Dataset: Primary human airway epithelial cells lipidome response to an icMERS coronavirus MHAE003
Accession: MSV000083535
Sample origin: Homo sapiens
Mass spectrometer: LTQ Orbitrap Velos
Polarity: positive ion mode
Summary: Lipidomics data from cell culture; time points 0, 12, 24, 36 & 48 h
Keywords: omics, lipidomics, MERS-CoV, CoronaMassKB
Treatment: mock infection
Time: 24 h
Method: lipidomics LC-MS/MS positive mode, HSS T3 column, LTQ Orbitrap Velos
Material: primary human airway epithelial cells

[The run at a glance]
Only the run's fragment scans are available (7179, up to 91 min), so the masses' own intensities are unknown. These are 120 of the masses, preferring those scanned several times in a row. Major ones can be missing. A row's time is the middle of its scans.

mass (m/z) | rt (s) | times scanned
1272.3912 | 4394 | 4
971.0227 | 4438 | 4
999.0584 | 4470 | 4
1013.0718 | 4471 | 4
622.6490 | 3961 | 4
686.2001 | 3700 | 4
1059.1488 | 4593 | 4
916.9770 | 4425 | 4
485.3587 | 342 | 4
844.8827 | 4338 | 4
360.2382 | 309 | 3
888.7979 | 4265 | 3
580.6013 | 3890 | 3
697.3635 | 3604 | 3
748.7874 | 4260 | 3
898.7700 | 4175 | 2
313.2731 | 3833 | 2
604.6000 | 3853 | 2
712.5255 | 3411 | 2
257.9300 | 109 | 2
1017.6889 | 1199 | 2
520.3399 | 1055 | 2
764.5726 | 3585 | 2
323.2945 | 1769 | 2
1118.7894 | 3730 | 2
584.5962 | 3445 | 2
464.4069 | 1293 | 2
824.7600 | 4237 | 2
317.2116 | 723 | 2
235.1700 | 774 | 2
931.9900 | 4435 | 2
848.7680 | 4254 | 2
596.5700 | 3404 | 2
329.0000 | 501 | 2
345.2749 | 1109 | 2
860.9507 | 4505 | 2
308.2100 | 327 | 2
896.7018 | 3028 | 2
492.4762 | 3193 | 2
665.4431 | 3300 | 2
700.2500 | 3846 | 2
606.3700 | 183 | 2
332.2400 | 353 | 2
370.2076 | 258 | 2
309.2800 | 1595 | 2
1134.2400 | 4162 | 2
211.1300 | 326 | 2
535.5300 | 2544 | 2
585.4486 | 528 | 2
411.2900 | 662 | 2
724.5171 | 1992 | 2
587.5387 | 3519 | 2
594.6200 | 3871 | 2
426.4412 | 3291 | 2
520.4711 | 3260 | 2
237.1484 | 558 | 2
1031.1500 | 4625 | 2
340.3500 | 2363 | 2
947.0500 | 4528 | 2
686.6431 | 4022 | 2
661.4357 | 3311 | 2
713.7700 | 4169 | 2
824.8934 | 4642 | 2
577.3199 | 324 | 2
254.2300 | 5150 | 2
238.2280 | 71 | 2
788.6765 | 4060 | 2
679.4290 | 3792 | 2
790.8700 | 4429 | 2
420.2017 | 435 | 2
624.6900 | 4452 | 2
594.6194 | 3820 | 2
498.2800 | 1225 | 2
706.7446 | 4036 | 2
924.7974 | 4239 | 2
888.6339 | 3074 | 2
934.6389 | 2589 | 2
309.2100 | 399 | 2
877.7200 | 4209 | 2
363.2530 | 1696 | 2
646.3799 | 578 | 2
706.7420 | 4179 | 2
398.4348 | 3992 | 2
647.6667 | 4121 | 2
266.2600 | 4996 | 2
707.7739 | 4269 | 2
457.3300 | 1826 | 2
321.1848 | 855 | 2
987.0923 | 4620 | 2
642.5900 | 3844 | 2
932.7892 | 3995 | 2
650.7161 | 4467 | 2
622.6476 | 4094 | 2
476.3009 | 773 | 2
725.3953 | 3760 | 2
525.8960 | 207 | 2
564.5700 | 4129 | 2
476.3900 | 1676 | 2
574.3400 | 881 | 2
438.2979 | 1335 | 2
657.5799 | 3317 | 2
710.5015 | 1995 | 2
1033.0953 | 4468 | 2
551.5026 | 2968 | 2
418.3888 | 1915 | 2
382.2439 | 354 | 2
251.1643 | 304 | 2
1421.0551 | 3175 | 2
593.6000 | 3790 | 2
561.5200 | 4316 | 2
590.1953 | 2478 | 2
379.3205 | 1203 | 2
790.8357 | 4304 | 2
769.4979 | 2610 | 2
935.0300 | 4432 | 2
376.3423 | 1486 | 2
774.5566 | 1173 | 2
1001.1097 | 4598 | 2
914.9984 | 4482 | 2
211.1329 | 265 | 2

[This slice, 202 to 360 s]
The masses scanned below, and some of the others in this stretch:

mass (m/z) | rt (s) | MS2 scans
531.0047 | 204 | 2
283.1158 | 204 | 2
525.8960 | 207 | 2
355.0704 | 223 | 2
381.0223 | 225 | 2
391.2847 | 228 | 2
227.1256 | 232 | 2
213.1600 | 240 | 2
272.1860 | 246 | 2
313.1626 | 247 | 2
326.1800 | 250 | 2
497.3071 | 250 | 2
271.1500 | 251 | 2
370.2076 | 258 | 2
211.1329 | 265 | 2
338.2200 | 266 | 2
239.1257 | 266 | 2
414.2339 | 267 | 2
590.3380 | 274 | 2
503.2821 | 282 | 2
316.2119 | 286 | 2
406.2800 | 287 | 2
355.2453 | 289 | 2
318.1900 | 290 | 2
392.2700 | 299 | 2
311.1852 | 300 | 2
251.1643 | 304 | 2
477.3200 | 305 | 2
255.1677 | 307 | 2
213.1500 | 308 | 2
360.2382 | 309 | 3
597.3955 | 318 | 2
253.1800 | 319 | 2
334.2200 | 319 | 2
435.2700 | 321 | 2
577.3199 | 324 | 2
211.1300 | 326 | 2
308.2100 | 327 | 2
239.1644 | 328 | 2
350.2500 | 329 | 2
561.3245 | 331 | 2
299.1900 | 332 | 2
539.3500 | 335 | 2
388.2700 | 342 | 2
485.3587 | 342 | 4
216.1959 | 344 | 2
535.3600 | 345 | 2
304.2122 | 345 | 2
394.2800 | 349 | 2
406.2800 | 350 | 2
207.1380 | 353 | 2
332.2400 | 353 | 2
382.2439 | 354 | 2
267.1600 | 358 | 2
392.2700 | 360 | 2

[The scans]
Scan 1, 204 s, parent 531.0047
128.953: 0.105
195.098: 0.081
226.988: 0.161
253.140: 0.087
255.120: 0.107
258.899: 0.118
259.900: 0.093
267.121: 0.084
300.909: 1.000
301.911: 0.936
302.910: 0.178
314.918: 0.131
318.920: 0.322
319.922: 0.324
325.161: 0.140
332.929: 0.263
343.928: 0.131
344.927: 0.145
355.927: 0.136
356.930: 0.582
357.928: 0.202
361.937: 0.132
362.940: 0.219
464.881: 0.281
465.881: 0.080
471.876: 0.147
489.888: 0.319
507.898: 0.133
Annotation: Likely inorganic or metal-containing ion.

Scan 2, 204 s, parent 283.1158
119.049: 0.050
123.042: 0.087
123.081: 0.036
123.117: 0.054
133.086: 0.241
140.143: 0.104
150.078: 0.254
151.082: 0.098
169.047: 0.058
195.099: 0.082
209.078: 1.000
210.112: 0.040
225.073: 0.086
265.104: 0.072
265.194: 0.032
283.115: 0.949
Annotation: Ion C12H20NaO6+, likely [M+Na]+ of C12H20O6; structure open.
Assigned peaks:
- 283.115 = precursor
- 265.104 = C12H18NaO5+ (loss of H2O)
- 225.073 = C9H14NaO5+ (loss of C3H6O)
- 209.078 = C9H14NaO4+ (loss of C3H6O2)
- 195.099 = C9H16NaO3+ (loss of C3H4O3)
- 169.047 = C6H10NaO4+
- 133.086 = C6H13O3+
- 123.117 = C9H15+
- 123.042 = C5H8NaO2+
- 119.049 = C8H7O+
Possible structures for C12H20O6 [M+Na]+ (probability):
- 1,2,3-tripropanoylglycerol, CCC(=O)OCC(COC(=O)CC)OC(=O)CC (0.04)
- CC1(C)OCC(C2OC3OC(C)(C)OC3C2O)O1 (0.04)
- CC1(C)OCC(C2OC(O)C3OC(C)(C)OC32)O1 (0.03)
- other (0.89)

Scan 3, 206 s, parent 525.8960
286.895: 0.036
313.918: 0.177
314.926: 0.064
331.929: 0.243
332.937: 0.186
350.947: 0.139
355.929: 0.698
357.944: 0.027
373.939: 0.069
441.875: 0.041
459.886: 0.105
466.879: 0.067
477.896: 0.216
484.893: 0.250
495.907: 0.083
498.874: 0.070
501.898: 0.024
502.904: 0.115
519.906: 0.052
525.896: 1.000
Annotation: Likely inorganic or metal-containing ion.

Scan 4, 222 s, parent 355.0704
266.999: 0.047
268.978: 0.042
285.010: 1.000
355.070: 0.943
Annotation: Likely siloxane background ion.

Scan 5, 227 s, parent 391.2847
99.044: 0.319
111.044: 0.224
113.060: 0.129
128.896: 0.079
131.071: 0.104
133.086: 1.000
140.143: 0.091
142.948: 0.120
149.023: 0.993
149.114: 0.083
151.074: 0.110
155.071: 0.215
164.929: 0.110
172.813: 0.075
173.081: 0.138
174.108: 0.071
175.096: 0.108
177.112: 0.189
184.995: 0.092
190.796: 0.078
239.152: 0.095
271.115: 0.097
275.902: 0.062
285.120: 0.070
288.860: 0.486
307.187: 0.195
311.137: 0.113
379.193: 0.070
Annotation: Ion formula probably C24H39O4+.
Assigned peaks:
- 175.096 = C8H15O4+
- 173.081 = C8H13O4+
- 155.071 = C8H11O3+
- 149.023 = C8H5O3+
- 131.071 = C6H11O3+
- 113.060 = C6H9O2+
- 111.044 = C6H7O2+
- 99.044 = C5H7O2+

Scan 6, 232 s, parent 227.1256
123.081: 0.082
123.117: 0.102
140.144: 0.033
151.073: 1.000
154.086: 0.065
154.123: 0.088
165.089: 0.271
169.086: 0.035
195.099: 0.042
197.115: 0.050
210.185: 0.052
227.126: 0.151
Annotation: Ion formula probably C12H19O4+. This spectrum alone may not be enough to confirm it. Some main peaks are unassigned, so the spectrum may be mixed.

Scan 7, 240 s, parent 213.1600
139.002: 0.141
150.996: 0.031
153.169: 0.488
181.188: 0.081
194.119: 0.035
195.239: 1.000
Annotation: Ion formula probably C11H21N2O2+. This scan alone may not settle the call. Some main peaks are unassigned, so the spectrum may be mixed.

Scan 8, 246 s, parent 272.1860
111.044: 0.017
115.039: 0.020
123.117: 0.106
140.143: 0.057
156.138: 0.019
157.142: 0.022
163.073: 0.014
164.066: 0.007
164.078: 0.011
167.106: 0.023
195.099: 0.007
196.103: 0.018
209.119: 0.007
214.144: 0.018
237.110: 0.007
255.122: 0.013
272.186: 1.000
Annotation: Ion formula probably C14H26NO4+. This scan alone may not settle the call.
Assigned peaks:
- 272.186 = precursor
- 214.144 = C11H20NO3+ (loss of C3H6O)
- 167.106 = C10H15O2+
- 156.138 = C9H18NO+
- 140.143 = C9H18N+
- 123.117 = C9H15+
- 115.039 = C5H7O3+
- 111.044 = C6H7O2+

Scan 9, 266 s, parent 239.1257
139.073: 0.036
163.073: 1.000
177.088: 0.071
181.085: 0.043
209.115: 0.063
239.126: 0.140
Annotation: Ion formula probably C11H20NaO4+. This spectrum alone may not be enough to confirm it.
Assigned peaks:
- 239.126 = precursor
- 209.115 = C10H18NaO3+ (loss of CH2O)
- 177.088 = C9H14NaO2+ (loss of C2H6O2)
- 163.073 = C8H12NaO2+ (loss of C3H8O2)

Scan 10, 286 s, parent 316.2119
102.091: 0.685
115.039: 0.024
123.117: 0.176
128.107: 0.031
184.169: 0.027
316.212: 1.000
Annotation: Ion C16H30NO5+, likely [M+H]+ of C16H29NO5; structure open. Likely class: Fatty Acyls.
Assigned peaks:
- 316.212 = precursor
- 128.107 = C7H14NO+
- 123.117 = C9H15+
- 102.091 = C5H12NO+
Possible structures for C16H29NO5 [M+H]+ (probability):
- COC(=O)CCC(=O)OCCN1C(C)(C)CC(O)CC1(C)C (0.11)
- CC1(C)CC(OC(=O)CCCC(=O)O)CC(C)(C)N1CCO (in silico) (0.03)
- COC(=O)CCC(=O)OC1CC(C)(C)N(CCO)C(C)(C)C1 (in silico) (0.03)
- other (0.83)

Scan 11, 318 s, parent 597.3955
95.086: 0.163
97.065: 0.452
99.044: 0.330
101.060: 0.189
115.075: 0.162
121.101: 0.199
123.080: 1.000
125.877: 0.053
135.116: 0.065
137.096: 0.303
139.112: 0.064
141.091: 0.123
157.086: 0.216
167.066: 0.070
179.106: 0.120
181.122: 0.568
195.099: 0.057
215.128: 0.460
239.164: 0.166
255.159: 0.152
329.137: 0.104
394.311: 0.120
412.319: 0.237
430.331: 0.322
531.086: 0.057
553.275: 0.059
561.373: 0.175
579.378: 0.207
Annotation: Neutral losses: 2 H2O to 561.373. Low-mass fragments fit 121.101 C9H13+, 95.086 C7H11+. Tentative formulas, best first: C33H57O9+, score 0.12.

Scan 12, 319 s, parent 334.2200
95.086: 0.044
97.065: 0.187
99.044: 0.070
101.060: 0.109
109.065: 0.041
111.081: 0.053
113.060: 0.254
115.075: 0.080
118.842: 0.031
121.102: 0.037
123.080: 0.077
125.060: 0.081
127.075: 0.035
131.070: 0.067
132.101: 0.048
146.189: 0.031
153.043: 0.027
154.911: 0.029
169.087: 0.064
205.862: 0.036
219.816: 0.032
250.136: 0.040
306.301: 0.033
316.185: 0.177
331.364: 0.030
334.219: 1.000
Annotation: Low-mass fragments fit 121.102 C9H13+, 111.081 C7H11O+, 95.086 C7H11+.

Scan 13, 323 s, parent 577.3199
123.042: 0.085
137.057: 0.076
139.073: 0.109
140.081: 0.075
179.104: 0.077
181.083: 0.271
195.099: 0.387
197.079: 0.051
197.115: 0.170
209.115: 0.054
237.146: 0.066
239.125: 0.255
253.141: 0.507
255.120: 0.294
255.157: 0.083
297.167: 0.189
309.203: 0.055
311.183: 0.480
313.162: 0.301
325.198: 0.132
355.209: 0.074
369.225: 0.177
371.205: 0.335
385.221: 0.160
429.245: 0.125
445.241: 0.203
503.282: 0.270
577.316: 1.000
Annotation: Tentative formulas, best first: C26H50NaO12+, score 0.08.

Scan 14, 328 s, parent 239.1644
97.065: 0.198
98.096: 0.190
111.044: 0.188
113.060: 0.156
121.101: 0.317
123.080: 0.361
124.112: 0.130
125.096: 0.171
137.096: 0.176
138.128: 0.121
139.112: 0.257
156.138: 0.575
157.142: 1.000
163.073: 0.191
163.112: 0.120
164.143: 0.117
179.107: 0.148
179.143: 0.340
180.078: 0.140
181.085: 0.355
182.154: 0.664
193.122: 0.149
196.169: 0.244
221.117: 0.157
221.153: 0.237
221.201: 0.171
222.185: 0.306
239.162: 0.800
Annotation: Ion C14H23O3+, likely [M+H]+ of C14H22O3; structure open.

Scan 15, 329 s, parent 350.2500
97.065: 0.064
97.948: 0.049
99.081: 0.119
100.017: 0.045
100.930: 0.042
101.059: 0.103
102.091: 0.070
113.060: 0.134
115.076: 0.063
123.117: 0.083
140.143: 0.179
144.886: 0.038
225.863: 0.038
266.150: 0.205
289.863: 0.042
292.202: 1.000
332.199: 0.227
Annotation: Low-mass fragments fit 140.143 C9H18N+, 123.117 C9H15+, 115.076 C6H11O2+.

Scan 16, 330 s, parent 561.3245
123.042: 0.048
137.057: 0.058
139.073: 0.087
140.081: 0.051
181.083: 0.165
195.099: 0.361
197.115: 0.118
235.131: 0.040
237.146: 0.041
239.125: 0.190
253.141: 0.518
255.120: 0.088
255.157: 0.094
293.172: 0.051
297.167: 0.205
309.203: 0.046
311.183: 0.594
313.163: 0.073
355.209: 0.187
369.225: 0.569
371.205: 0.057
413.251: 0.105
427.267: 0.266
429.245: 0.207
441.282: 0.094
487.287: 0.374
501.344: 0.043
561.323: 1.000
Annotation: Ion formula probably C26H50NaO11+.
Assigned peaks:
- 561.323 = precursor
- 429.245 = C20H38NaO8+
- 413.251 = C20H38NaO7+
- 371.205 = C17H32NaO7+
- 369.225 = C18H34NaO6+
- 355.209 = C17H32NaO6+
- 313.163 = C14H26NaO6+
- 311.183 = C15H28NaO5+
- 309.203 = C16H30NaO4+
- 297.167 = C14H26NaO5+
- 293.172 = C15H26NaO4+
- 255.157 = C12H24NaO4+
- 255.120 = C11H20NaO5+
- 253.141 = C12H22NaO4+
- 239.125 = C11H20NaO4+
- 237.146 = C12H22NaO3+
- 235.131 = C12H20NaO3+
- 197.115 = C9H18NaO3+
- 195.099 = C9H16NaO3+
- 181.083 = C8H14NaO3+
- 139.073 = C6H12NaO2+
- 137.057 = C6H10NaO2+
- 123.042 = C5H8NaO2+

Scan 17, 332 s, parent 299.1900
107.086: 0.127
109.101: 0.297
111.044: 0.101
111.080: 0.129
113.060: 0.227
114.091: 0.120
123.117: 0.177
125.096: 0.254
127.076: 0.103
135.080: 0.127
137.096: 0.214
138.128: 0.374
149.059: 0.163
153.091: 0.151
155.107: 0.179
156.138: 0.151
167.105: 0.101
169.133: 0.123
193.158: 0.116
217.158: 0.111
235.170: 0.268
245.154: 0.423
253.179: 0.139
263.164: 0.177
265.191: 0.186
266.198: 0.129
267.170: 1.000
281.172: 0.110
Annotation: Low-mass fragments fit 138.128 C9H16N+, 123.117 C9H15+, 109.101 C8H13+, 107.086 C8H11+.

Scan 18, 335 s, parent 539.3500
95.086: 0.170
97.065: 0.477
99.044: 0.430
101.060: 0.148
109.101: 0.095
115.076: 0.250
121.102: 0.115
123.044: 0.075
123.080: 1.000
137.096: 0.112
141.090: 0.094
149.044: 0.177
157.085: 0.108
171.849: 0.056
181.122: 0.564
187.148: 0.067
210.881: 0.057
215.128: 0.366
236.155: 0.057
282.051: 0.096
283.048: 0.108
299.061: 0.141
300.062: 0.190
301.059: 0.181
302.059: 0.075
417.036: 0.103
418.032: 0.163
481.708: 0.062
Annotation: Low-mass fragments fit 121.102 C9H13+, 109.101 C8H13+, 95.086 C7H11+. Tentative formulas, best first: C29H51N2O5S+, score 0.11.

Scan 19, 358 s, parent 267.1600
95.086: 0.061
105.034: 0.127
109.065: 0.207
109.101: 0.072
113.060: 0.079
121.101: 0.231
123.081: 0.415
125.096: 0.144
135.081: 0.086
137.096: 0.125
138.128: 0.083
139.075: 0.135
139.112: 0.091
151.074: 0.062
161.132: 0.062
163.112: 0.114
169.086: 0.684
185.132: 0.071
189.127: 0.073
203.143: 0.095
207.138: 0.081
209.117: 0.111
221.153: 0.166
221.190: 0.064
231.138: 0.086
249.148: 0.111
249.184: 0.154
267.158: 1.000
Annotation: The ion is C15H23O4+.
Assigned peaks:
- 267.158 = precursor
- 249.148 = C15H21O3+ (loss of H2O)
- 231.138 = C15H19O2+ (loss of 2 H2O)
- 221.153 = C14H21O2+ (loss of CH2O2)
- 209.117 = C12H17O3+ (loss of C3H6O)
- 207.138 = C13H19O2+ (loss of C2H4O2)
- 203.143 = C14H19O+ (loss of CH2O2 + H2O)
- 189.127 = C13H17O+ (loss of C2H6O3)
- 185.132 = C14H17+
- 169.086 = C9H13O3+ (loss of C6H10O)
- 163.112 = C11H15O+
- 161.132 = C12H17+
- 139.112 = C9H15O+
- 139.075 = C8H11O2+
- 137.096 = C9H13O+
- 135.081 = C9H11O+
- 125.096 = C8H13O+
- 123.081 = C8H11O+
- 121.101 = C9H13+
- 113.060 = C6H9O2+
- 109.101 = C8H13+
- 109.065 = C7H9O+
- 105.034 = C7H5O+
- 95.086 = C7H11+

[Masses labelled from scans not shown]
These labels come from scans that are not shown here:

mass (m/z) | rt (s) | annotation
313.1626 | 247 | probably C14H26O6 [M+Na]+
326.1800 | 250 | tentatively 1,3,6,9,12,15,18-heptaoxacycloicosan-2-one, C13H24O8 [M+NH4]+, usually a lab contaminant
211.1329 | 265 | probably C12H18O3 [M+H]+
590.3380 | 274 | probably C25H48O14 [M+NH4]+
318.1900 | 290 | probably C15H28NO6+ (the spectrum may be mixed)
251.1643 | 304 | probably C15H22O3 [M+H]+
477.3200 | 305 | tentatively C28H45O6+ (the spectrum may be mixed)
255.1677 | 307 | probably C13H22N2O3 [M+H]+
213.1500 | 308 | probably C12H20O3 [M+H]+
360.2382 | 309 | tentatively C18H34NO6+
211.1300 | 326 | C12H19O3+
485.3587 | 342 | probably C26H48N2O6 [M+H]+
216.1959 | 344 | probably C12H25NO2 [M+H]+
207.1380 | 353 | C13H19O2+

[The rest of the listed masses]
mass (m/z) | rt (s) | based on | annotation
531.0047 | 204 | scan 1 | probably an inorganic or metal-containing ion
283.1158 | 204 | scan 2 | probably C12H20O6 [M+Na]+
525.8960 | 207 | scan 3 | probably an inorganic or metal-containing ion
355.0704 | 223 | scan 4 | probably a siloxane background ion
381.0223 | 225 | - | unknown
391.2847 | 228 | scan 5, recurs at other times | tentatively C24H39O4+ (perhaps background, or a peak's tail)
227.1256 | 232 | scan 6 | tentatively C12H19O4+ (the spectrum may be mixed)
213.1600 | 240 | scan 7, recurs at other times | tentatively C11H21N2O2+ (the spectrum may be mixed) (perhaps background, or a peak's tail)
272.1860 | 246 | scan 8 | tentatively C14H26NO4+
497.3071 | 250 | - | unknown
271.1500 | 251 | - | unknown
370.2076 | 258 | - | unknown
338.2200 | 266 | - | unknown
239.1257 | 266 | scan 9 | tentatively C11H20NaO4+
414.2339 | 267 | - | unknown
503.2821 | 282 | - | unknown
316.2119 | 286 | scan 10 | probably C16H29NO5 [M+H]+
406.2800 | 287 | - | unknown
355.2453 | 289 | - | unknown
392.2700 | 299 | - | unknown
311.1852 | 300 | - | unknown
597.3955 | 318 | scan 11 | unknown
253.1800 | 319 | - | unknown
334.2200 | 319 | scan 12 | unknown
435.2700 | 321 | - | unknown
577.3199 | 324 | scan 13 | unknown
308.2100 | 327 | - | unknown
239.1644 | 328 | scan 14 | probably C14H22O3 [M+H]+
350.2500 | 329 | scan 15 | unknown
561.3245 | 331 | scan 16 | tentatively C26H50NaO11+
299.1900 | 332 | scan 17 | unknown
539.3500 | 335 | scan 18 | unknown
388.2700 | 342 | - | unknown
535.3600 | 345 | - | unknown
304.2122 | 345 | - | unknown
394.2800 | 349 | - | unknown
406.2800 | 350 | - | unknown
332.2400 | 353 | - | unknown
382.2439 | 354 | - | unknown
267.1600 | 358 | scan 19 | C15H23O4+
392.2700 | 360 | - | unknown